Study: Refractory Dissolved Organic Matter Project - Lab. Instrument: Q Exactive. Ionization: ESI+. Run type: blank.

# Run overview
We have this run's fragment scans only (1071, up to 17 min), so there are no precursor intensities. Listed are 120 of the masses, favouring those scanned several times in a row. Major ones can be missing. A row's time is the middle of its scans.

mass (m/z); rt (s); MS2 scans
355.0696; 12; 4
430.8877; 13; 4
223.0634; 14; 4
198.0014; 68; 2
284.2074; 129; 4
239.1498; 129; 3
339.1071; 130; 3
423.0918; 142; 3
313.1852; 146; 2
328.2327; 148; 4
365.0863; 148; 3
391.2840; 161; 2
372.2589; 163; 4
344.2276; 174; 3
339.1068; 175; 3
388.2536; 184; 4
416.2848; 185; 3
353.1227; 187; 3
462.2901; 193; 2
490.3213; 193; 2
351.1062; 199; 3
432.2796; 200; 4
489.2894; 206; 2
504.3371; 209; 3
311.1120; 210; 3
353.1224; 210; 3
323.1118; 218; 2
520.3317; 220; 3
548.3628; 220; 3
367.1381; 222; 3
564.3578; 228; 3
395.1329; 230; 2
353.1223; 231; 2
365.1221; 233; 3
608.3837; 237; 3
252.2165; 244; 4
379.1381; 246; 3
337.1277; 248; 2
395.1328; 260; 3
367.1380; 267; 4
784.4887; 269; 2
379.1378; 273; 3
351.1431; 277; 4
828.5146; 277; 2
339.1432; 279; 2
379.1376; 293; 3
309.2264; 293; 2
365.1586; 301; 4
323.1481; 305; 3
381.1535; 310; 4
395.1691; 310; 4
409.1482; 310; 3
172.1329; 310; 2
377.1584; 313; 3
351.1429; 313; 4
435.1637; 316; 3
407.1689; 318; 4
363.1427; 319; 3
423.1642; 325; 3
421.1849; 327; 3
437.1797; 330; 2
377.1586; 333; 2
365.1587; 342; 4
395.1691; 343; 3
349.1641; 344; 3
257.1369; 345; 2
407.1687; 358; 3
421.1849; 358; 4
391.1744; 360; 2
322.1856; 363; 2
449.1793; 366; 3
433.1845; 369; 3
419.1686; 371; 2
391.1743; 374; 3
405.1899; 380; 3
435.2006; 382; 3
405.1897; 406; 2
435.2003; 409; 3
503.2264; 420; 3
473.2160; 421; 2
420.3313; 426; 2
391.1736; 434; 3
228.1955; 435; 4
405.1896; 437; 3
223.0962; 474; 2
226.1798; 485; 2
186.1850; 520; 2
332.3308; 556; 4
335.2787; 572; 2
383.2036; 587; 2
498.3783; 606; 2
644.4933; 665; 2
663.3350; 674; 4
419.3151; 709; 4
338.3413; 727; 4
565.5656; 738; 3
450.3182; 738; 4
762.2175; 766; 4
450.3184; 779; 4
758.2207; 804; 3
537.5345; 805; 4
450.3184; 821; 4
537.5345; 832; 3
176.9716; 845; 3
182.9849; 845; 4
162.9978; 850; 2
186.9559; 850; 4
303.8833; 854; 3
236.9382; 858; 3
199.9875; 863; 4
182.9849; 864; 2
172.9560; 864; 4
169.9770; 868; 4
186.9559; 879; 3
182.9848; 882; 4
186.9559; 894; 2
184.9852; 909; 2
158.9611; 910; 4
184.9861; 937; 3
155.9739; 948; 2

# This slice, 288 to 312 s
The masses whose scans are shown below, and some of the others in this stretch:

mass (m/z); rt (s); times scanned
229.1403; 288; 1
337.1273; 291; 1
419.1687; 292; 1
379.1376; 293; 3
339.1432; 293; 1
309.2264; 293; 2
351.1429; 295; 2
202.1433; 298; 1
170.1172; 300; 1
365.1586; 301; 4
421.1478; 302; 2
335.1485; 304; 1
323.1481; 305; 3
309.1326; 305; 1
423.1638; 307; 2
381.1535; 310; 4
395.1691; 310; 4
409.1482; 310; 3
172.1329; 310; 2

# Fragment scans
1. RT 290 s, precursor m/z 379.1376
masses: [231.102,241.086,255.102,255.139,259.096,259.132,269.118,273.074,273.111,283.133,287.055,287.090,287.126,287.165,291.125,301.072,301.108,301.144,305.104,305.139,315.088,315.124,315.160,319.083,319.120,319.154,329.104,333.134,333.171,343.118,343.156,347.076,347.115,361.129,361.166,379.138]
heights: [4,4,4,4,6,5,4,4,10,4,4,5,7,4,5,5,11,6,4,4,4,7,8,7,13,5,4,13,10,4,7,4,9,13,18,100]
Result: Composition C19H23O8+; not identified further. A better scan would help confirm this.

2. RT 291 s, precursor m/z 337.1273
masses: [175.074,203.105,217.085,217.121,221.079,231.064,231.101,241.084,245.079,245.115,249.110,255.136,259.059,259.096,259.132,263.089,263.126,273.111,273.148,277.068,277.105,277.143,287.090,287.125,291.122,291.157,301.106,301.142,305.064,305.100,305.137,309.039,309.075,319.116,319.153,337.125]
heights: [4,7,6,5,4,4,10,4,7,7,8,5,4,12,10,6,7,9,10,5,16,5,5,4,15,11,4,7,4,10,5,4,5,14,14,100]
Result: Composition C17H21O7+; not identified further.
Peak assignments:
- 337.125: C17H21O7+ precursor
- 319.116: C17H19O6+
- 305.100: C16H17O6+
- 301.106: C17H17O5+
- 291.122: C16H19O5+
- 287.090: C16H15O5+
- 277.105: C15H17O5+
- 273.111: C16H17O4+
- 263.126: C15H19O4+
- 259.132: C16H19O3+
- 259.096: C15H15O4+
- 259.059: C14H11O5+
- 249.110: C14H17O4+
- 245.115: C15H17O3+
- 245.079: C14H13O4+
- 241.084: C15H13O3+
- 231.101: C14H15O3+
- 231.064: C13H11O4+
- 221.079: C12H13O4+
- 217.121: C14H17O2+
- 217.085: C13H13O3+
- 203.105: C13H15O2+
- 175.074: C11H11O2+

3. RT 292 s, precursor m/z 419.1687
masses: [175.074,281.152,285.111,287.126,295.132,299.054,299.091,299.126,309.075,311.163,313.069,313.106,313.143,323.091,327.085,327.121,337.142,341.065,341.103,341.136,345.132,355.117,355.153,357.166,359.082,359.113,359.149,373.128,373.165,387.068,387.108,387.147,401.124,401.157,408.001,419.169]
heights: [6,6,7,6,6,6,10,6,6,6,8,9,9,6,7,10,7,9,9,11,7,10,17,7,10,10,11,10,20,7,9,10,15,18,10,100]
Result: Best ion formula, uncertain: C22H27O8+.

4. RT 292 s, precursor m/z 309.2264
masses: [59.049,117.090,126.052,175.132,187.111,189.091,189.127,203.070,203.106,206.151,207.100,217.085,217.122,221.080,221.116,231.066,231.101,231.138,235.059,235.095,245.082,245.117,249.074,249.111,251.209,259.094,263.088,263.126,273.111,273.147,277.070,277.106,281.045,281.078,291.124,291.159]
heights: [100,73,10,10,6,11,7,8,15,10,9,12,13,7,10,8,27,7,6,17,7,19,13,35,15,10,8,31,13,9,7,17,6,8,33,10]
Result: Likely PPG (5), CC(O)COC(C)COC(C)COC(C)COC(C)CO or a close isomer (C15H32O6, [M+H]+).

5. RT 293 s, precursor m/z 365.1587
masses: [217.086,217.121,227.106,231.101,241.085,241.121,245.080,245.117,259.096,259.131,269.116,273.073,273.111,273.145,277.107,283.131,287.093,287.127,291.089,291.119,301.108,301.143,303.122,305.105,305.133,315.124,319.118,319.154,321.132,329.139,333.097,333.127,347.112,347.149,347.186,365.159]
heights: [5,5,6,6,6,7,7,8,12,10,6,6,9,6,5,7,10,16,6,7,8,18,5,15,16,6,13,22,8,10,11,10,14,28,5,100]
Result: Composition C19H25O7+; not identified further. A better scan would help confirm this.

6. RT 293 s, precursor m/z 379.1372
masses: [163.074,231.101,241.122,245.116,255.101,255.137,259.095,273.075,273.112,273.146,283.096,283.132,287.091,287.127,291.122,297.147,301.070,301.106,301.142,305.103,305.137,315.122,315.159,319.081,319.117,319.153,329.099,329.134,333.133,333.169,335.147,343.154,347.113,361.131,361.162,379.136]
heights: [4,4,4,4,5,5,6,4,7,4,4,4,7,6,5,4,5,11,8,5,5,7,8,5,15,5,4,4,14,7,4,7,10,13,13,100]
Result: Composition C19H23O8+; not identified further. A better scan would help confirm this.
Peak assignments:
- 379.136: C19H23O8+ precursor
- 335.147: C18H23O6+
- 333.133: C18H21O6+
- 319.081: C16H15O7+
- 315.122: C18H19O5+
- 305.137: C17H21O5+
- 301.142: C18H21O4+
- 301.106: C17H17O5+
- 301.070: C16H13O6+
- 291.122: C16H19O5+
- 287.127: C17H19O4+
- 287.091: C16H15O5+
- 283.132: C18H19O3+
- 283.096: C17H15O4+
- 273.112: C16H17O4+
- 273.075: C15H13O5+
- 259.095: C15H15O4+
- 255.137: C17H19O2+
- 255.101: C16H15O3+
- 245.116: C15H17O3+
- 241.122: C16H17O2+
- 231.101: C14H15O3+
- 163.074: C10H11O2+

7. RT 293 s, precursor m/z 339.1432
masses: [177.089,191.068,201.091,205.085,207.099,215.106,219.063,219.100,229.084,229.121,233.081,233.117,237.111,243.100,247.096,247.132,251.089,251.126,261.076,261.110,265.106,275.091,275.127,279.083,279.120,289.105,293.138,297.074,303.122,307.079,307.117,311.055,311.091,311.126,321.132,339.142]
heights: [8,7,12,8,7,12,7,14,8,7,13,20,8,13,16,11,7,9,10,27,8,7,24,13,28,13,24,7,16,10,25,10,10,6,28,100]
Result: Ion C17H23O7+, likely [M+H]+ of C17H22O7; structure open.
Peak assignments:
- 339.142: C17H23O7+ precursor
- 321.132: C17H21O6+
- 307.117: C16H19O6+
- 303.122: C17H19O5+
- 293.138: C16H21O5+
- 289.105: C16H17O5+
- 275.127: C16H19O4+
- 265.106: C14H17O5+
- 261.110: C15H17O4+
- 251.126: C14H19O4+
- 251.089: C13H15O5+
- 247.132: C15H19O3+
- 247.096: C14H15O4+
- 243.100: C15H15O3+
- 237.111: C13H17O4+
- 233.117: C14H17O3+
- 229.121: C15H17O2+
- 229.084: C14H13O3+
- 219.100: C13H15O3+
- 219.063: C12H11O4+
- 215.106: C14H15O2+
- 205.085: C12H13O3+
- 201.091: C13H13O2+
- 191.068: C11H11O3+
- 177.089: C11H13O2+

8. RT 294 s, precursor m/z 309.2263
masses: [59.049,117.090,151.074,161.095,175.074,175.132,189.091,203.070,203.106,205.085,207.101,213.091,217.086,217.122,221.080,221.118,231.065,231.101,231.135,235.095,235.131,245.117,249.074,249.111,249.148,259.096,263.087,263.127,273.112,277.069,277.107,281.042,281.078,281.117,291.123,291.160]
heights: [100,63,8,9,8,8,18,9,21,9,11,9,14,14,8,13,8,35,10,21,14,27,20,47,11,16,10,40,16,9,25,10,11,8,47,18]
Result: Composition C15H33O6+; not identified further. A better scan would help confirm this.

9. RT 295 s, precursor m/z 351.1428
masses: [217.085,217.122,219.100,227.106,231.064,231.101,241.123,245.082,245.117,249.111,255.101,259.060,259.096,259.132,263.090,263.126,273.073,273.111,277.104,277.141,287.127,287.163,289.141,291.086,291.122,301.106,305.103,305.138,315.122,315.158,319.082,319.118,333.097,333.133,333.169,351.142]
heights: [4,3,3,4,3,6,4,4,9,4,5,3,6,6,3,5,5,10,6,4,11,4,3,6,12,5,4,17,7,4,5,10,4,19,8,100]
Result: Ion C18H23O7+, likely [M+H]+ of C18H22O7; structure open.
Peak assignments:
- 351.142: C18H23O7+ precursor
- 333.133: C18H21O6+
- 315.122: C18H19O5+
- 305.138: C17H21O5+
- 301.106: C17H17O5+
- 291.122: C16H19O5+
- 287.127: C17H19O4+
- 273.111: C16H17O4+
- 263.126: C15H19O4+
- 263.090: C14H15O5+
- 259.132: C16H19O3+
- 259.096: C15H15O4+
- 255.101: C16H15O3+
- 249.111: C14H17O4+
- 245.117: C15H17O3+
- 231.101: C14H15O3+
- 231.064: C13H11O4+
- 227.106: C15H15O2+
- 219.100: C13H15O3+
- 217.122: C14H17O2+
- 217.085: C13H13O3+

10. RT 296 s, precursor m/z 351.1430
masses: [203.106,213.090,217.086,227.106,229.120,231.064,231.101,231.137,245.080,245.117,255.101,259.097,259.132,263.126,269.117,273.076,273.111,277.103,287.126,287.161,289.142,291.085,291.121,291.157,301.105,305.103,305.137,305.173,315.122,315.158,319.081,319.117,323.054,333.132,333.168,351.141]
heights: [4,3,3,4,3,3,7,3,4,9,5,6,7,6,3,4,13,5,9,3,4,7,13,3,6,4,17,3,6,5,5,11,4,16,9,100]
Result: Ion C18H23O7+, likely [M+H]+ of C18H22O7; structure open.
Peak assignments:
- 351.141: C18H23O7+ precursor
- 333.132: C18H21O6+
- 319.117: C17H19O6+
- 315.122: C18H19O5+
- 305.137: C17H21O5+
- 301.105: C17H17O5+
- 291.121: C16H19O5+
- 291.085: C15H15O6+
- 289.142: C17H21O4+
- 287.126: C17H19O4+
- 273.111: C16H17O4+
- 269.117: C17H17O3+
- 263.126: C15H19O4+
- 259.132: C16H19O3+
- 255.101: C16H15O3+
- 245.117: C15H17O3+
- 245.080: C14H13O4+
- 231.137: C15H19O2+
- 231.101: C14H15O3+
- 231.064: C13H11O4+
- 229.120: C15H17O2+
- 227.106: C15H15O2+
- 217.086: C13H13O3+
- 213.090: C14H13O2+
- 203.106: C13H15O2+

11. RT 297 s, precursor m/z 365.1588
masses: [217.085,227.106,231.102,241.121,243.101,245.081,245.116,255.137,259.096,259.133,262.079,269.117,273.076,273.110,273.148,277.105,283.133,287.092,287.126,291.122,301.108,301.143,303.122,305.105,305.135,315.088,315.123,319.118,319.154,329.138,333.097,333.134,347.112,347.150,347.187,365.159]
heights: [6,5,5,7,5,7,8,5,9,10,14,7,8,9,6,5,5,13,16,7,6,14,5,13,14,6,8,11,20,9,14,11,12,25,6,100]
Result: Ion C19H25O7+, likely [M+H]+ of C19H24O7; structure open.

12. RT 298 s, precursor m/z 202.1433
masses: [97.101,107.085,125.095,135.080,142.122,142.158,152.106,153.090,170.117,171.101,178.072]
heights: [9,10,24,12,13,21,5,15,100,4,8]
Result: Composition C10H20NO3+; not identified further.
Candidates for C10H19NO3 [M+H]+, with the chance of each:
- methyl 9-amino-9-oxononanoate, COC(=O)CCCCCCCC(N)=O (0.43)
- other (0.57)
Peak assignments:
- 171.101: C9H15O3+
- 170.117: C9H16NO2+
- 153.090: C9H13O2+
- 152.106: C9H14NO+
- 142.122: C8H16NO+
- 135.080: C9H11O+
- 125.095: C8H13O+
- 107.085: C8H11+
- 97.101: C7H13+

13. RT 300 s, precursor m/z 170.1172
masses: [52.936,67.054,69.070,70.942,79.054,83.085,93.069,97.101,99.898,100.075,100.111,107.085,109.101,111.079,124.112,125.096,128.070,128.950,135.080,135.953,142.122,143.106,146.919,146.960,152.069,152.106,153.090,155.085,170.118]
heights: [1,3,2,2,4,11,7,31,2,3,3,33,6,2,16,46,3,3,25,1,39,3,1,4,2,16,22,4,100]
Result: Composition C9H16NO2+; not identified further.
Peak assignments:
- 170.118: C9H16NO2+ precursor
- 153.090: C9H13O2+
- 152.106: C9H14NO+
- 143.106: C8H15O2+
- 142.122: C8H16NO+
- 135.080: C9H11O+
- 128.070: C6H10NO2+
- 125.096: C8H13O+
- 124.112: C8H14N+
- 111.079: C7H11O+
- 109.101: C8H13+
- 107.085: C8H11+
- 100.111: C6H14N+
- 100.075: C5H10NO+
- 97.101: C7H13+
- 93.069: C7H9+
- 83.085: C6H11+
- 79.054: C6H7+
- 69.070: C5H9+
- 67.054: C5H7+

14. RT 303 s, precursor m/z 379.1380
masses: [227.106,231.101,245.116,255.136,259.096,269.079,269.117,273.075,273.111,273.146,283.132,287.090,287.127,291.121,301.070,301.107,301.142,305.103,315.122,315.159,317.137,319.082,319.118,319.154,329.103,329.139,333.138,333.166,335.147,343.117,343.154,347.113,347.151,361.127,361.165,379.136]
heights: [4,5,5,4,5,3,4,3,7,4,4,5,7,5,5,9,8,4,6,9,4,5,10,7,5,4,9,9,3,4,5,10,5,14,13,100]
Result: Composition C19H23O8+; not identified further.
Peak assignments:
- 379.136: C19H23O8+ precursor
- 361.127: C19H21O7+
- 343.117: C19H19O6+
- 335.147: C18H23O6+
- 317.137: C18H21O5+
- 315.122: C18H19O5+
- 301.142: C18H21O4+
- 301.107: C17H17O5+
- 301.070: C16H13O6+
- 291.121: C16H19O5+
- 287.127: C17H19O4+
- 287.090: C16H15O5+
- 283.132: C18H19O3+
- 273.146: C17H21O3+
- 273.111: C16H17O4+
- 273.075: C15H13O5+
- 269.079: C16H13O4+
- 259.096: C15H15O4+
- 245.116: C15H17O3+
- 231.101: C14H15O3+
- 227.106: C15H15O2+

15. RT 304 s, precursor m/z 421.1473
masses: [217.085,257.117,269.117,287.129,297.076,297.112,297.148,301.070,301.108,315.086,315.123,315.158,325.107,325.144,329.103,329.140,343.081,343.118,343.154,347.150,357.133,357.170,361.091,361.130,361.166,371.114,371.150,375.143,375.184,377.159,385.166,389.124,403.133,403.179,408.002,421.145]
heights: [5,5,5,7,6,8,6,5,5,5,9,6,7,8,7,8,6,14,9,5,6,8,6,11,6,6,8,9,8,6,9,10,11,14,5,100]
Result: Composition C21H25O9+; not identified further. A better scan would help confirm this.

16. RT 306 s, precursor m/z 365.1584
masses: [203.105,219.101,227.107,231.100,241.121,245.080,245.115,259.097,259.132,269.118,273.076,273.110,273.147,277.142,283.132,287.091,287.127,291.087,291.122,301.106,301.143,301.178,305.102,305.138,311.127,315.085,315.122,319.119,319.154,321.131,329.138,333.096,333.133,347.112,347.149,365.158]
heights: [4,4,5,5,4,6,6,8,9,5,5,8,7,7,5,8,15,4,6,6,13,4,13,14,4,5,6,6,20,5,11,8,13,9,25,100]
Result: Ion C19H25O7+, likely [M+H]+ of C19H24O7; structure open.
Peak assignments:
- 365.158: C19H25O7+ precursor
- 319.154: C18H23O5+
- 315.122: C18H19O5+
- 311.127: C19H19O4+
- 305.138: C17H21O5+
- 301.143: C18H21O4+
- 301.106: C17H17O5+
- 291.122: C16H19O5+
- 287.127: C17H19O4+
- 287.091: C16H15O5+
- 283.132: C18H19O3+
- 277.142: C16H21O4+
- 273.147: C17H21O3+
- 273.110: C16H17O4+
- 259.132: C16H19O3+
- 245.115: C15H17O3+
- 245.080: C14H13O4+
- 241.121: C16H17O2+
- 231.100: C14H15O3+
- 219.101: C13H15O3+
- 203.105: C13H15O2+

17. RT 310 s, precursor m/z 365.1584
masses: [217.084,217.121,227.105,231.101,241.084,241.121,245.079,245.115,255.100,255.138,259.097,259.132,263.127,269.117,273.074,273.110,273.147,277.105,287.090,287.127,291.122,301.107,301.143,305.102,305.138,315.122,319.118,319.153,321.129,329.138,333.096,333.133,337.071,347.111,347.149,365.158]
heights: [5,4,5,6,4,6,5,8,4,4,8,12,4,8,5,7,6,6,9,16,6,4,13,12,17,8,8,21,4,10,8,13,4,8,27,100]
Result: Ion C19H25O7+, likely [M+H]+ of C19H24O7; structure open.
Peak assignments:
- 365.158: C19H25O7+ precursor
- 333.133: C18H21O6+
- 329.138: C19H21O5+
- 319.153: C18H23O5+
- 305.138: C17H21O5+
- 301.143: C18H21O4+
- 291.122: C16H19O5+
- 287.127: C17H19O4+
- 287.090: C16H15O5+
- 277.105: C15H17O5+
- 273.147: C17H21O3+
- 273.110: C16H17O4+
- 269.117: C17H17O3+
- 263.127: C15H19O4+
- 259.132: C16H19O3+
- 255.138: C17H19O2+
- 255.100: C16H15O3+
- 245.115: C15H17O3+
- 245.079: C14H13O4+
- 241.121: C16H17O2+
- 231.101: C14H15O3+
- 227.105: C15H15O2+
- 217.121: C14H17O2+
- 217.084: C13H13O3+

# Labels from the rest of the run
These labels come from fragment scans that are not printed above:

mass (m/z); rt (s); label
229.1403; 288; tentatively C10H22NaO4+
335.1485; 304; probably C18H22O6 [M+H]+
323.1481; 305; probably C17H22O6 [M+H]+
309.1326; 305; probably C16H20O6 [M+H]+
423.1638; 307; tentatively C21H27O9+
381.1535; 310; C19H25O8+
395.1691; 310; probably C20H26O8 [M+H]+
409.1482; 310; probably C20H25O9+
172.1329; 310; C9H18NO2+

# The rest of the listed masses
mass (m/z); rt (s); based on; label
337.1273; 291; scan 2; C17H21O7+
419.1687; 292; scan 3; tentatively C22H27O8+
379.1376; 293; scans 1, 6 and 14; probably C19H23O8+
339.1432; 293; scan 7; probably C17H22O7 [M+H]+
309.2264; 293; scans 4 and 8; likely PPG (5) or an isomer, C15H32O6 [M+H]+, usually a lab contaminant
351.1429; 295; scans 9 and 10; probably C18H22O7 [M+H]+
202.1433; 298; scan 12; C10H20NO3+
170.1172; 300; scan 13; C9H16NO2+
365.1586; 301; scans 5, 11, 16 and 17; probably C19H24O7 [M+H]+
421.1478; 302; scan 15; probably C21H25O9+